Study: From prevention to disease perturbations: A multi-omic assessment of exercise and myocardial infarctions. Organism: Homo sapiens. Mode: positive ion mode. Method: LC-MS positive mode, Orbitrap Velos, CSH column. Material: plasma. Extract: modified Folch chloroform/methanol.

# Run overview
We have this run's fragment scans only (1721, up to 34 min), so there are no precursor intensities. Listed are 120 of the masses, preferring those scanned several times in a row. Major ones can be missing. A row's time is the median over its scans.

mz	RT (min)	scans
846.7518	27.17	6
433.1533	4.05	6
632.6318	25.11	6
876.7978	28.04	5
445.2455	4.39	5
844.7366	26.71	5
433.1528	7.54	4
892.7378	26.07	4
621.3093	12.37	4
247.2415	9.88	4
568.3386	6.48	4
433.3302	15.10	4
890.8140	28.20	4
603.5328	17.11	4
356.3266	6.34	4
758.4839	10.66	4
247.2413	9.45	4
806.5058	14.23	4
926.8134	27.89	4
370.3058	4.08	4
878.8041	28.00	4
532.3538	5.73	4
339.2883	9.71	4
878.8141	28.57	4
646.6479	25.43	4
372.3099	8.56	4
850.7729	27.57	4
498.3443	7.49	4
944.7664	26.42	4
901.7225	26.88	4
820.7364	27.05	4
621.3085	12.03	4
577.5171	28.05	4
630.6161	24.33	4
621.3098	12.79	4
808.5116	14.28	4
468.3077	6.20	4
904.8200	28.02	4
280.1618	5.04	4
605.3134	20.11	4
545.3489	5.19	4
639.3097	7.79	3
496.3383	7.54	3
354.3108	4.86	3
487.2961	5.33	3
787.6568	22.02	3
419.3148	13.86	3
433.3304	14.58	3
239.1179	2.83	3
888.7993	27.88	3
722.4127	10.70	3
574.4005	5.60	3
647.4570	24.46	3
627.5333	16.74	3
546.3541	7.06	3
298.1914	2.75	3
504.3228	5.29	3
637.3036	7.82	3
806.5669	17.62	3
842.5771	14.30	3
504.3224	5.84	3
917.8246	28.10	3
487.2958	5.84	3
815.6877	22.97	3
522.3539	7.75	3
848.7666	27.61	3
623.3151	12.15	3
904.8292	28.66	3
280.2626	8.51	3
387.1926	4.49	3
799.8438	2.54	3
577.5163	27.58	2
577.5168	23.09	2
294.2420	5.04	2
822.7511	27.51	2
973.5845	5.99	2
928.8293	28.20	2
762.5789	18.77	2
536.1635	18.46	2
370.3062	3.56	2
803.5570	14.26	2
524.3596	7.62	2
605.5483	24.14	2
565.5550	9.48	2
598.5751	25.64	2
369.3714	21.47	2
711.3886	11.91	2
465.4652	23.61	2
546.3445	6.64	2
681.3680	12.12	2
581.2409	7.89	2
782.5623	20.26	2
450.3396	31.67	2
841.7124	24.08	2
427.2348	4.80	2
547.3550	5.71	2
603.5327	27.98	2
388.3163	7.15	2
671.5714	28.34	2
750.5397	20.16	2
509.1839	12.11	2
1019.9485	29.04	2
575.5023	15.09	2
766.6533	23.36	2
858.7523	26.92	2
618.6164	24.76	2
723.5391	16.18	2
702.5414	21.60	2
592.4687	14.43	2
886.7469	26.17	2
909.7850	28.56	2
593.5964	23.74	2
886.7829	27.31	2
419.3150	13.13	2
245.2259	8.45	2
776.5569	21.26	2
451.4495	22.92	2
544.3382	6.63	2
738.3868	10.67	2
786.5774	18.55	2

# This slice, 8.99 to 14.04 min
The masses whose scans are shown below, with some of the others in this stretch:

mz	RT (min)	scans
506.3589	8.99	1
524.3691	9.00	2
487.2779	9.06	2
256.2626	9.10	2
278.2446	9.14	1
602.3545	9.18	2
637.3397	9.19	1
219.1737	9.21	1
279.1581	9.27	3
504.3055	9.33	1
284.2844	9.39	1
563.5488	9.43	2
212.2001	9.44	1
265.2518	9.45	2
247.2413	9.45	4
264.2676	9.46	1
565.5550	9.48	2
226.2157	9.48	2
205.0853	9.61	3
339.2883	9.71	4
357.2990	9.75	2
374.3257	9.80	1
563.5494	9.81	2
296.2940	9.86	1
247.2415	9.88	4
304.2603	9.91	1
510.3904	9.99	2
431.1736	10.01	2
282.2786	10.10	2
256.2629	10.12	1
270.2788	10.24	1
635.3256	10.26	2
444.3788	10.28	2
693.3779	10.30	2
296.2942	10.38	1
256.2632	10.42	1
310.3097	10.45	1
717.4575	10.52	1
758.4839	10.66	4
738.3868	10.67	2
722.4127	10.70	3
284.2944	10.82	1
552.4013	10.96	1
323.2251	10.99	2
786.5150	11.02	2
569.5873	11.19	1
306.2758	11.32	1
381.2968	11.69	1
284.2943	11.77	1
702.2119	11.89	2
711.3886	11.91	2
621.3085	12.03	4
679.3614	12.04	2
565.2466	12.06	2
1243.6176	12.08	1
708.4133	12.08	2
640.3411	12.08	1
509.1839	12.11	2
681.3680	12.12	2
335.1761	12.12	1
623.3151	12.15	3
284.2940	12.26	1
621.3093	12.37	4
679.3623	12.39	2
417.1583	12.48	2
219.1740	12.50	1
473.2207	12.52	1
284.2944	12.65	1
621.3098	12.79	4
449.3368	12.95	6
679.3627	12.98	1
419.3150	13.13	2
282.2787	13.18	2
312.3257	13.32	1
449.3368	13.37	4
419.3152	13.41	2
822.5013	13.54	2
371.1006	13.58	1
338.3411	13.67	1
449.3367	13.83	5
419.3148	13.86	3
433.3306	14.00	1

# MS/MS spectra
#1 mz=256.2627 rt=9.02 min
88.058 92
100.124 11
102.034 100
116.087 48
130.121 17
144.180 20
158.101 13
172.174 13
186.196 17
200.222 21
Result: Best ion formula, uncertain: C16H34NO+. This scan alone may not settle the call.

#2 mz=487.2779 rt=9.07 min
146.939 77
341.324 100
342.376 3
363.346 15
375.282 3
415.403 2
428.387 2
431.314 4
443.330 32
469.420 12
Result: Best ion formula, uncertain: C23H45NaO7P+. This scan alone may not settle the call.

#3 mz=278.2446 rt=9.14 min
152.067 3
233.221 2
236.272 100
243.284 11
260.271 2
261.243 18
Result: Best ion formula, uncertain: C16H33NNaO+. Another ion of the same compound would help confirm this. Much of the strong signal is not assigned to this ion.

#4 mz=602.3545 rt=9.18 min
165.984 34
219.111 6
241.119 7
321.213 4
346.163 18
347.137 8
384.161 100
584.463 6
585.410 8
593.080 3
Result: Composition C34H49N3NaO5+; not identified further. This scan alone may not settle the call.

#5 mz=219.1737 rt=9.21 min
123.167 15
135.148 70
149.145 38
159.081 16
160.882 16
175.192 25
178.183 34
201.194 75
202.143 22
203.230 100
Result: Best ion formula, uncertain: C15H23O+. This scan alone may not settle the call. Much of the strong signal is not assigned to this ion.

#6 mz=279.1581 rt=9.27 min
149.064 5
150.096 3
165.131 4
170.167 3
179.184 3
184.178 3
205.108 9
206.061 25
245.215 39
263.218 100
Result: Composition C16H23O4+; not identified further. This scan alone may not settle the call. Much of the strong signal is not assigned to this ion.

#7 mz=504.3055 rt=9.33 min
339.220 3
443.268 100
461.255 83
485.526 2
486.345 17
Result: Best ion formula, uncertain: C23H48NNaO7P+. This scan alone may not settle the call. Much of the strong signal is not assigned to this ion.

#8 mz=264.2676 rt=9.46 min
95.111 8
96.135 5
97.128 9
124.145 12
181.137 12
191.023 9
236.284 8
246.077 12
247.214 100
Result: Best ion formula, uncertain: C18H34N+. This scan alone may not settle the call. Much of the strong signal is not assigned to this ion.

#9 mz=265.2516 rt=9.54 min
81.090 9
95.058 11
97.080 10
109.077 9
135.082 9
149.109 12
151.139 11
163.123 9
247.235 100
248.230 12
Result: Composition C18H33O+; not identified further. This scan alone may not settle the call. Much of the strong signal is not assigned to this ion.

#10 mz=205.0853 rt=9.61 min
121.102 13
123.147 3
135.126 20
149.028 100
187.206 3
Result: Best ion formula, uncertain: C12H13O3+. Much of the strong signal is not assigned to this ion.

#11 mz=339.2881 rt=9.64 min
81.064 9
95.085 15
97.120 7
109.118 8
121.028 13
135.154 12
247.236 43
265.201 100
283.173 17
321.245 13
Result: Composition C21H39O3+; not identified further. This scan alone may not settle the call. Much of the strong signal is not assigned to this ion.

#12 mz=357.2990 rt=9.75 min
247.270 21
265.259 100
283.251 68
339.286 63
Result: Composition C21H41O4+; not identified further. Much of the strong signal is not assigned to this ion.

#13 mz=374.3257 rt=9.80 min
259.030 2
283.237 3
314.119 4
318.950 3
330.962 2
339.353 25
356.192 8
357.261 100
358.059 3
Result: Best ion formula, uncertain: C21H44NO4+. This scan alone may not settle the call. Much of the strong signal is not assigned to this ion.

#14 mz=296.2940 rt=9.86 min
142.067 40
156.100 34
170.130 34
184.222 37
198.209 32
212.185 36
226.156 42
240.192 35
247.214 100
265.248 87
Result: Best ion formula, uncertain: C19H38NO+. Much of the strong signal is not assigned to this ion.

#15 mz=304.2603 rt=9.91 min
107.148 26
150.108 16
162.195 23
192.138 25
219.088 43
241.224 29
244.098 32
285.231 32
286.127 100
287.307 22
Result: Composition C18H35NNaO+; not identified further. Another ion of the same compound would help confirm this.

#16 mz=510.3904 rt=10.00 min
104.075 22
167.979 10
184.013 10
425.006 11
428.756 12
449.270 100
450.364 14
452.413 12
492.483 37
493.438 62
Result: Best ion formula, uncertain: C26H57NO6P+. Much of the strong signal is not assigned to this ion.

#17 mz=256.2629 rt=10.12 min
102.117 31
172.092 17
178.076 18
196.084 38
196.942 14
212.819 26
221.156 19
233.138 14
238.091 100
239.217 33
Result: Best ion formula, uncertain: C16H34NO+.

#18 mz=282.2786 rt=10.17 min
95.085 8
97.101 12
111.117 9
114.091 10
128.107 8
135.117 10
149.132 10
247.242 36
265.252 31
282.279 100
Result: A weak lead: FA 18:1 amide, C18H35NO, [M+H]+.
Peaks: m/z 95.085 C7H11+; m/z 97.101 C7H13+; m/z 111.117 C8H15+; m/z 114.091 C6H12NO+; m/z 128.107 C7H14NO+; m/z 135.117 C10H15+; m/z 149.132 C11H17+; m/z 247.242 C18H31+ loss of H2O + NH3; m/z 265.252 C18H33O+ loss of NH3; m/z 282.279 C18H36NO+ precursor

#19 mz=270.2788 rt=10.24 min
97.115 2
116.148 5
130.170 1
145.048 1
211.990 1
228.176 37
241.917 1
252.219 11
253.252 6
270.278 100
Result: Best ion formula, uncertain: C17H36NO+.

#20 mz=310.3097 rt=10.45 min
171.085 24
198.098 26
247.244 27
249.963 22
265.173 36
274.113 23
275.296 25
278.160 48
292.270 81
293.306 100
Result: Best ion formula, uncertain: C20H40NO+. Much of the strong signal is not assigned to this ion.

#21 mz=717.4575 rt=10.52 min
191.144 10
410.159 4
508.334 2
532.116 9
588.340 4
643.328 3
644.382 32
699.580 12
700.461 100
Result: Best ion formula, uncertain: C42H61N4O6+. This scan alone may not settle the call.

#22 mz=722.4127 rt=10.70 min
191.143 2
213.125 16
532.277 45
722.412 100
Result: Tentatively Antioxidant TH-1790, Cc1cc(C(C)(C)C)c(O)c(C)c1Cn1c(=O)n(Cc2c(C)cc(C(C)(C)C)c(O)c2C)c(=O)n(Cc2c(C)cc(C(C)(C)C)c(O)c2C)c1=O (C42H57N3O6, [M+Na]+). Likely class: Benzene and substituted derivatives.
Chance of each structure for C42H57N3O6 [M+Na]+: 0.57 Antioxidant TH-1790, Cc1cc(C(C)(C)C)c(O)c(C)c1Cn1c(=O)n(Cc2c(C)cc(C(C)(C)C)c(O)c2C)c(=O)n(Cc2c(C)cc(C(C)(C)C)c(O)c2C)c1=O; 0.04 CCc1cc(Cn2c(=O)n(Cc3cc(CC)c(O)c(C(C)(C)C)c3)c(=O)n(Cc3cc(CC)c(O)c(C(C)(C)C)c3)c2=O)cc(C(C)(C)C)c1O; 0.04 CC(C)c1cc(Cn2c(=O)n(Cc3cc(C(C)C)c(O)c(C(C)C)c3)c(=O)n(Cc3cc(C(C)C)c(O)c(C(C)C)c3)c2=O)cc(C(C)C)c1O; 0.35 none of these
Peaks: m/z 191.143 C13H19O+; m/z 213.125 C13H18NaO+; m/z 532.277 C29H39N3NaO5+; m/z 722.412 C42H57N3NaO6+ precursor

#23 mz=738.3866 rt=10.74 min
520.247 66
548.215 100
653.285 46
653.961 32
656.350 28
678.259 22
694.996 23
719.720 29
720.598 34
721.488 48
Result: Appears at about the same time as scan 22, and together they fit one molecule, C42H57N3O6, as [M+Na]+ there and [M+K]+ here. So this ion is probably C42H57KN3O6+.

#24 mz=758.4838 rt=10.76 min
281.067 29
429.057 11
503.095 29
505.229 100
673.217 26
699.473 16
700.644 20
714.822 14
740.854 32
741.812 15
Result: Best ion formula, uncertain: C44H64N5O6+. Another ion of the same compound would help confirm this.

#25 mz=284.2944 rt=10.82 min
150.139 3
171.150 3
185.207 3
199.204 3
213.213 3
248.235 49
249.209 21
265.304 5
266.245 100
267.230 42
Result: Best ion formula, uncertain: C18H38NO+. Much of the strong signal is not assigned to this ion.

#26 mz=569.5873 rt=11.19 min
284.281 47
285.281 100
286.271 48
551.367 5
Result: Best ion formula, uncertain: C36H75N2O2+. What was isolated is the M+2 isotope of that ion.

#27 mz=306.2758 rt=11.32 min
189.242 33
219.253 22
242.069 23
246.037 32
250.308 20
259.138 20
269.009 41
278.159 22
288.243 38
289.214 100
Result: Best ion formula, uncertain: C18H37NNaO+. Another ion of the same compound would help confirm this.

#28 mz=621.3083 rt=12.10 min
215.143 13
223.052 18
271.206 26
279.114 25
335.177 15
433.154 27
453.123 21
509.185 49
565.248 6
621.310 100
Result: C33H51O7P2+; most likely C33H50O7P2 as [M+H]+. No structure assigned.
Peaks: m/z 215.143 C15H19O+; m/z 223.052 C11H12O3P+; m/z 271.206 C19H27O+; m/z 279.114 C15H20O3P+; m/z 335.177 C19H28O3P+; m/z 433.154 C19H31O7P2+; m/z 453.123 C21H27O7P2+; m/z 509.185 C25H35O7P2+; m/z 565.248 C29H43O7P2+ loss of C4H8; m/z 621.310 C33H51O7P2+ precursor

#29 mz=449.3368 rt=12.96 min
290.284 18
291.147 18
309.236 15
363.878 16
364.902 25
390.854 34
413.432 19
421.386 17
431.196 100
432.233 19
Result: Best ion formula, uncertain: C26H45N2O4+. This scan alone may not settle the call. Much of the strong signal is not assigned to this ion.

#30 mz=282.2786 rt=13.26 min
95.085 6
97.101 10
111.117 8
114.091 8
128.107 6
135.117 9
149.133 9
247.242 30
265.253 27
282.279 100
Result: A weak lead: FA 18:1 amide, C18H35NO, [M+H]+.
Peaks: m/z 95.085 C7H11+; m/z 97.101 C7H13+; m/z 111.117 C8H15+; m/z 114.091 C6H12NO+; m/z 128.107 C7H14NO+; m/z 135.117 C10H15+; m/z 149.133 C11H17+; m/z 247.242 C18H31+ loss of H2O + NH3; m/z 265.253 C18H33O+ loss of NH3; m/z 282.279 C18H36NO+ precursor

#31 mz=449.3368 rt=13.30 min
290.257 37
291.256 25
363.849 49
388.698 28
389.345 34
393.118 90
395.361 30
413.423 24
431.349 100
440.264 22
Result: Best ion formula, uncertain: C26H45N2O4+. This scan alone may not settle the call. Much of the strong signal is not assigned to this ion.

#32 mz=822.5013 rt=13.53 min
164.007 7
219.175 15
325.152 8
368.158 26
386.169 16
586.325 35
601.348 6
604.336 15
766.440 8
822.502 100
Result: C48H69N3NaO7+; most likely C48H69N3O7 as [M+Na]+. No structure assigned.
Chance of each structure for C48H69N3O7 [M+Na]+: 0.07 CC(C)(C)c1cc(Cn2c(=O)n(Cc3cc(C(C)(C)C)c(O)c(C(C)(C)C)c3)c(=O)n(Cc3cc(C(C)(C)C)c(O)c(C(C)(C)CO)c3)c2=O)cc(C(C)(C)C)c1O (in silico); 0.04 CC(C)(C)c1cc(Cn2c(=O)n(Cc3cc(C(C)(C)C)c(O)c(C(C)(C)C)c3)c(=O)n(C(O)c3cc(C(C)(C)C)c(O)c(C(C)(C)C)c3)c2=O)cc(C(C)(C)C)c1O (in silico); 0.04 CC(C)(C)c1cc(Cn2c(=O)n(Cc3cc(C(C)(C)C)c(O)c(C(C)(C)C)c3)c(=O)n(Cc3cc(C(C)(C)C)c(O)c(C(C)(C)C)c3O)c2=O)cc(C(C)(C)C)c1O (in silico); 0.85 none of these
Peaks: m/z 164.007 C4H3N3NaO3+; m/z 219.175 C15H23O+; m/z 325.152 C17H22N2NaO3+; m/z 368.158 C18H23N3NaO4+; m/z 601.348 C36H50NaO6+; m/z 766.440 C44H61N3NaO7+ loss of C4H8; m/z 822.502 C48H69N3NaO7+ precursor

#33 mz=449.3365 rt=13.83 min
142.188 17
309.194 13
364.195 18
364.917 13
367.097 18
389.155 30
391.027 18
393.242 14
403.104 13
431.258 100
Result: Best ion formula, uncertain: C26H45N2O4+. This scan alone may not settle the call. Much of the strong signal is not assigned to this ion.

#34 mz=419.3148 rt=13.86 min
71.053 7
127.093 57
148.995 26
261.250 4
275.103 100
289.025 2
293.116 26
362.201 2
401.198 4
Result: Best ion formula, uncertain: C26H43O4+. This scan alone may not settle the call. Much of the strong signal is not assigned to this ion.

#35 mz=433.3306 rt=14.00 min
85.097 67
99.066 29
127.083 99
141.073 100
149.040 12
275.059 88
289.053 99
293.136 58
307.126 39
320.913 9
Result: Best ion formula, uncertain: C27H45O4+. This scan alone may not settle the call. Much of the strong signal is not assigned to this ion.

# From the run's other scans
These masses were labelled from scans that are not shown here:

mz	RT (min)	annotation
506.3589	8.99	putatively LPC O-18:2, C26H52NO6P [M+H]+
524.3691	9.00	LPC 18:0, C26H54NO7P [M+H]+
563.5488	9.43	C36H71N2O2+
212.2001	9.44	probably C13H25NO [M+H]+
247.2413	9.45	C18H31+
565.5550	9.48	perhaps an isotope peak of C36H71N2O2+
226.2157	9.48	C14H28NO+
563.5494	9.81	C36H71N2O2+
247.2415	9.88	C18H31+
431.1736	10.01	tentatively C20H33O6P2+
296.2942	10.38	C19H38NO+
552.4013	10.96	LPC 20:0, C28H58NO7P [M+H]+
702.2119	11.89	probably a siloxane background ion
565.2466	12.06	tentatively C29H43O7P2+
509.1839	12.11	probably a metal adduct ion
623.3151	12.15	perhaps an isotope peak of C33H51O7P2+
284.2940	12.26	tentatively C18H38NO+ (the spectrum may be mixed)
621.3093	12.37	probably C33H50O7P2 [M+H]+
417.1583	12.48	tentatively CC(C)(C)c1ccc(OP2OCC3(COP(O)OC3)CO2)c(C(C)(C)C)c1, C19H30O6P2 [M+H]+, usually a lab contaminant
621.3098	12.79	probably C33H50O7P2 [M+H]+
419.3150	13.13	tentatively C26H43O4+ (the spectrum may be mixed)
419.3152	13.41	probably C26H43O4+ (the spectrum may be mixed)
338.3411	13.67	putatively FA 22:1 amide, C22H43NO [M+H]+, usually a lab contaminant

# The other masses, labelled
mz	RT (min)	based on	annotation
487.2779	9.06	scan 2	tentatively C23H45NaO7P+
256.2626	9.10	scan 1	tentatively C16H34NO+
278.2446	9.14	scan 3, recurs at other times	tentatively C16H33NNaO+ (the spectrum may be mixed) (perhaps background, or a peak's tail)
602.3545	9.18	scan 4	probably C34H49N3NaO5+
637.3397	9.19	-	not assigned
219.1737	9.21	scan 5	tentatively C15H23O+ (the spectrum may be mixed)
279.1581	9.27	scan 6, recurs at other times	probably C16H23O4+ (the spectrum may be mixed) (perhaps background, or a peak's tail)
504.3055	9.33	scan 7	tentatively C23H48NNaO7P+ (the spectrum may be mixed)
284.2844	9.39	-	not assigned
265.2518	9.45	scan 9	probably C18H33O+ (the spectrum may be mixed)
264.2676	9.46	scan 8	tentatively C18H34N+ (the spectrum may be mixed)
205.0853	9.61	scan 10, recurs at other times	tentatively C12H13O3+ (the spectrum may be mixed) (perhaps background, or a peak's tail)
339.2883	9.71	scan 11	probably C21H39O3+ (the spectrum may be mixed)
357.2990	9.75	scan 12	probably C21H41O4+ (the spectrum may be mixed)
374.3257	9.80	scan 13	tentatively C21H44NO4+ (the spectrum may be mixed)
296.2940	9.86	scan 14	tentatively C19H38NO+ (the spectrum may be mixed)
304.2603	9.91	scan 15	probably C18H35NNaO+
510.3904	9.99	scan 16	tentatively C26H57NO6P+ (the spectrum may be mixed)
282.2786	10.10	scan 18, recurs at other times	tentatively FA 18:1 amide, C18H35NO [M+H]+, usually a lab contaminant (perhaps background, or a peak's tail)
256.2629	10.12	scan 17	tentatively C16H34NO+
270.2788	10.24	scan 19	tentatively C17H36NO+
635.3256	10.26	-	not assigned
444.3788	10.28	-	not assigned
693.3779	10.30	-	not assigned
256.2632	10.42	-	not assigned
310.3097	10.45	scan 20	tentatively C20H40NO+ (the spectrum may be mixed)
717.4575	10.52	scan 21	tentatively C42H61N4O6+
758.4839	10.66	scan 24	tentatively C44H64N5O6+
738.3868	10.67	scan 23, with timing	probably [M+K]+ of the molecule that gives 722.4127 (tentatively Antioxidant TH-1790), usually a lab contaminant
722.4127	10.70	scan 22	tentatively Antioxidant TH-1790, C42H57N3O6 [M+Na]+, usually a lab contaminant
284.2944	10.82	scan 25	tentatively C18H38NO+ (the spectrum may be mixed)
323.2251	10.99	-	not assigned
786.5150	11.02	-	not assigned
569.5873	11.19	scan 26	perhaps an isotope peak of C36H75N2O2+
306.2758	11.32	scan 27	tentatively C18H37NNaO+
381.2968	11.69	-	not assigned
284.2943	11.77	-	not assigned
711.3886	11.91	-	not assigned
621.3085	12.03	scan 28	probably C33H50O7P2 [M+H]+
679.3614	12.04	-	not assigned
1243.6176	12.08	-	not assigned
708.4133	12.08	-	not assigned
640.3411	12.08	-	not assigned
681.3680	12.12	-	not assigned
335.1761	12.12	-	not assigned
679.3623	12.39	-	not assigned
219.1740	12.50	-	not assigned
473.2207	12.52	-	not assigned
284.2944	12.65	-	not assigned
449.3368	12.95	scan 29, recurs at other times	tentatively C26H45N2O4+ (the spectrum may be mixed) (perhaps background, or a peak's tail)
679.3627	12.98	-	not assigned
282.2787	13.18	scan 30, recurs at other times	tentatively FA 18:1 amide, C18H35NO [M+H]+, usually a lab contaminant (perhaps background, or a peak's tail)
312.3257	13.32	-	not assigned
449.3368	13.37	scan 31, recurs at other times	tentatively C26H45N2O4+ (the spectrum may be mixed) (perhaps background, or a peak's tail)
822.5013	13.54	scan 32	probably C48H69N3O7 [M+Na]+
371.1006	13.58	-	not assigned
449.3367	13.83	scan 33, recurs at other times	tentatively C26H45N2O4+ (the spectrum may be mixed) (perhaps background, or a peak's tail)
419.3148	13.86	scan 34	tentatively C26H43O4+ (the spectrum may be mixed)
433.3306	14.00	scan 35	tentatively C27H45O4+ (the spectrum may be mixed)

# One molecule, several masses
- At 10.70 min, 2 masses probably come from one molecule, tentatively Antioxidant TH-1790 (C42H57N3O6), usually a lab contaminant: 722.4127 [M+Na]+ and 738.3868 [M+K]+.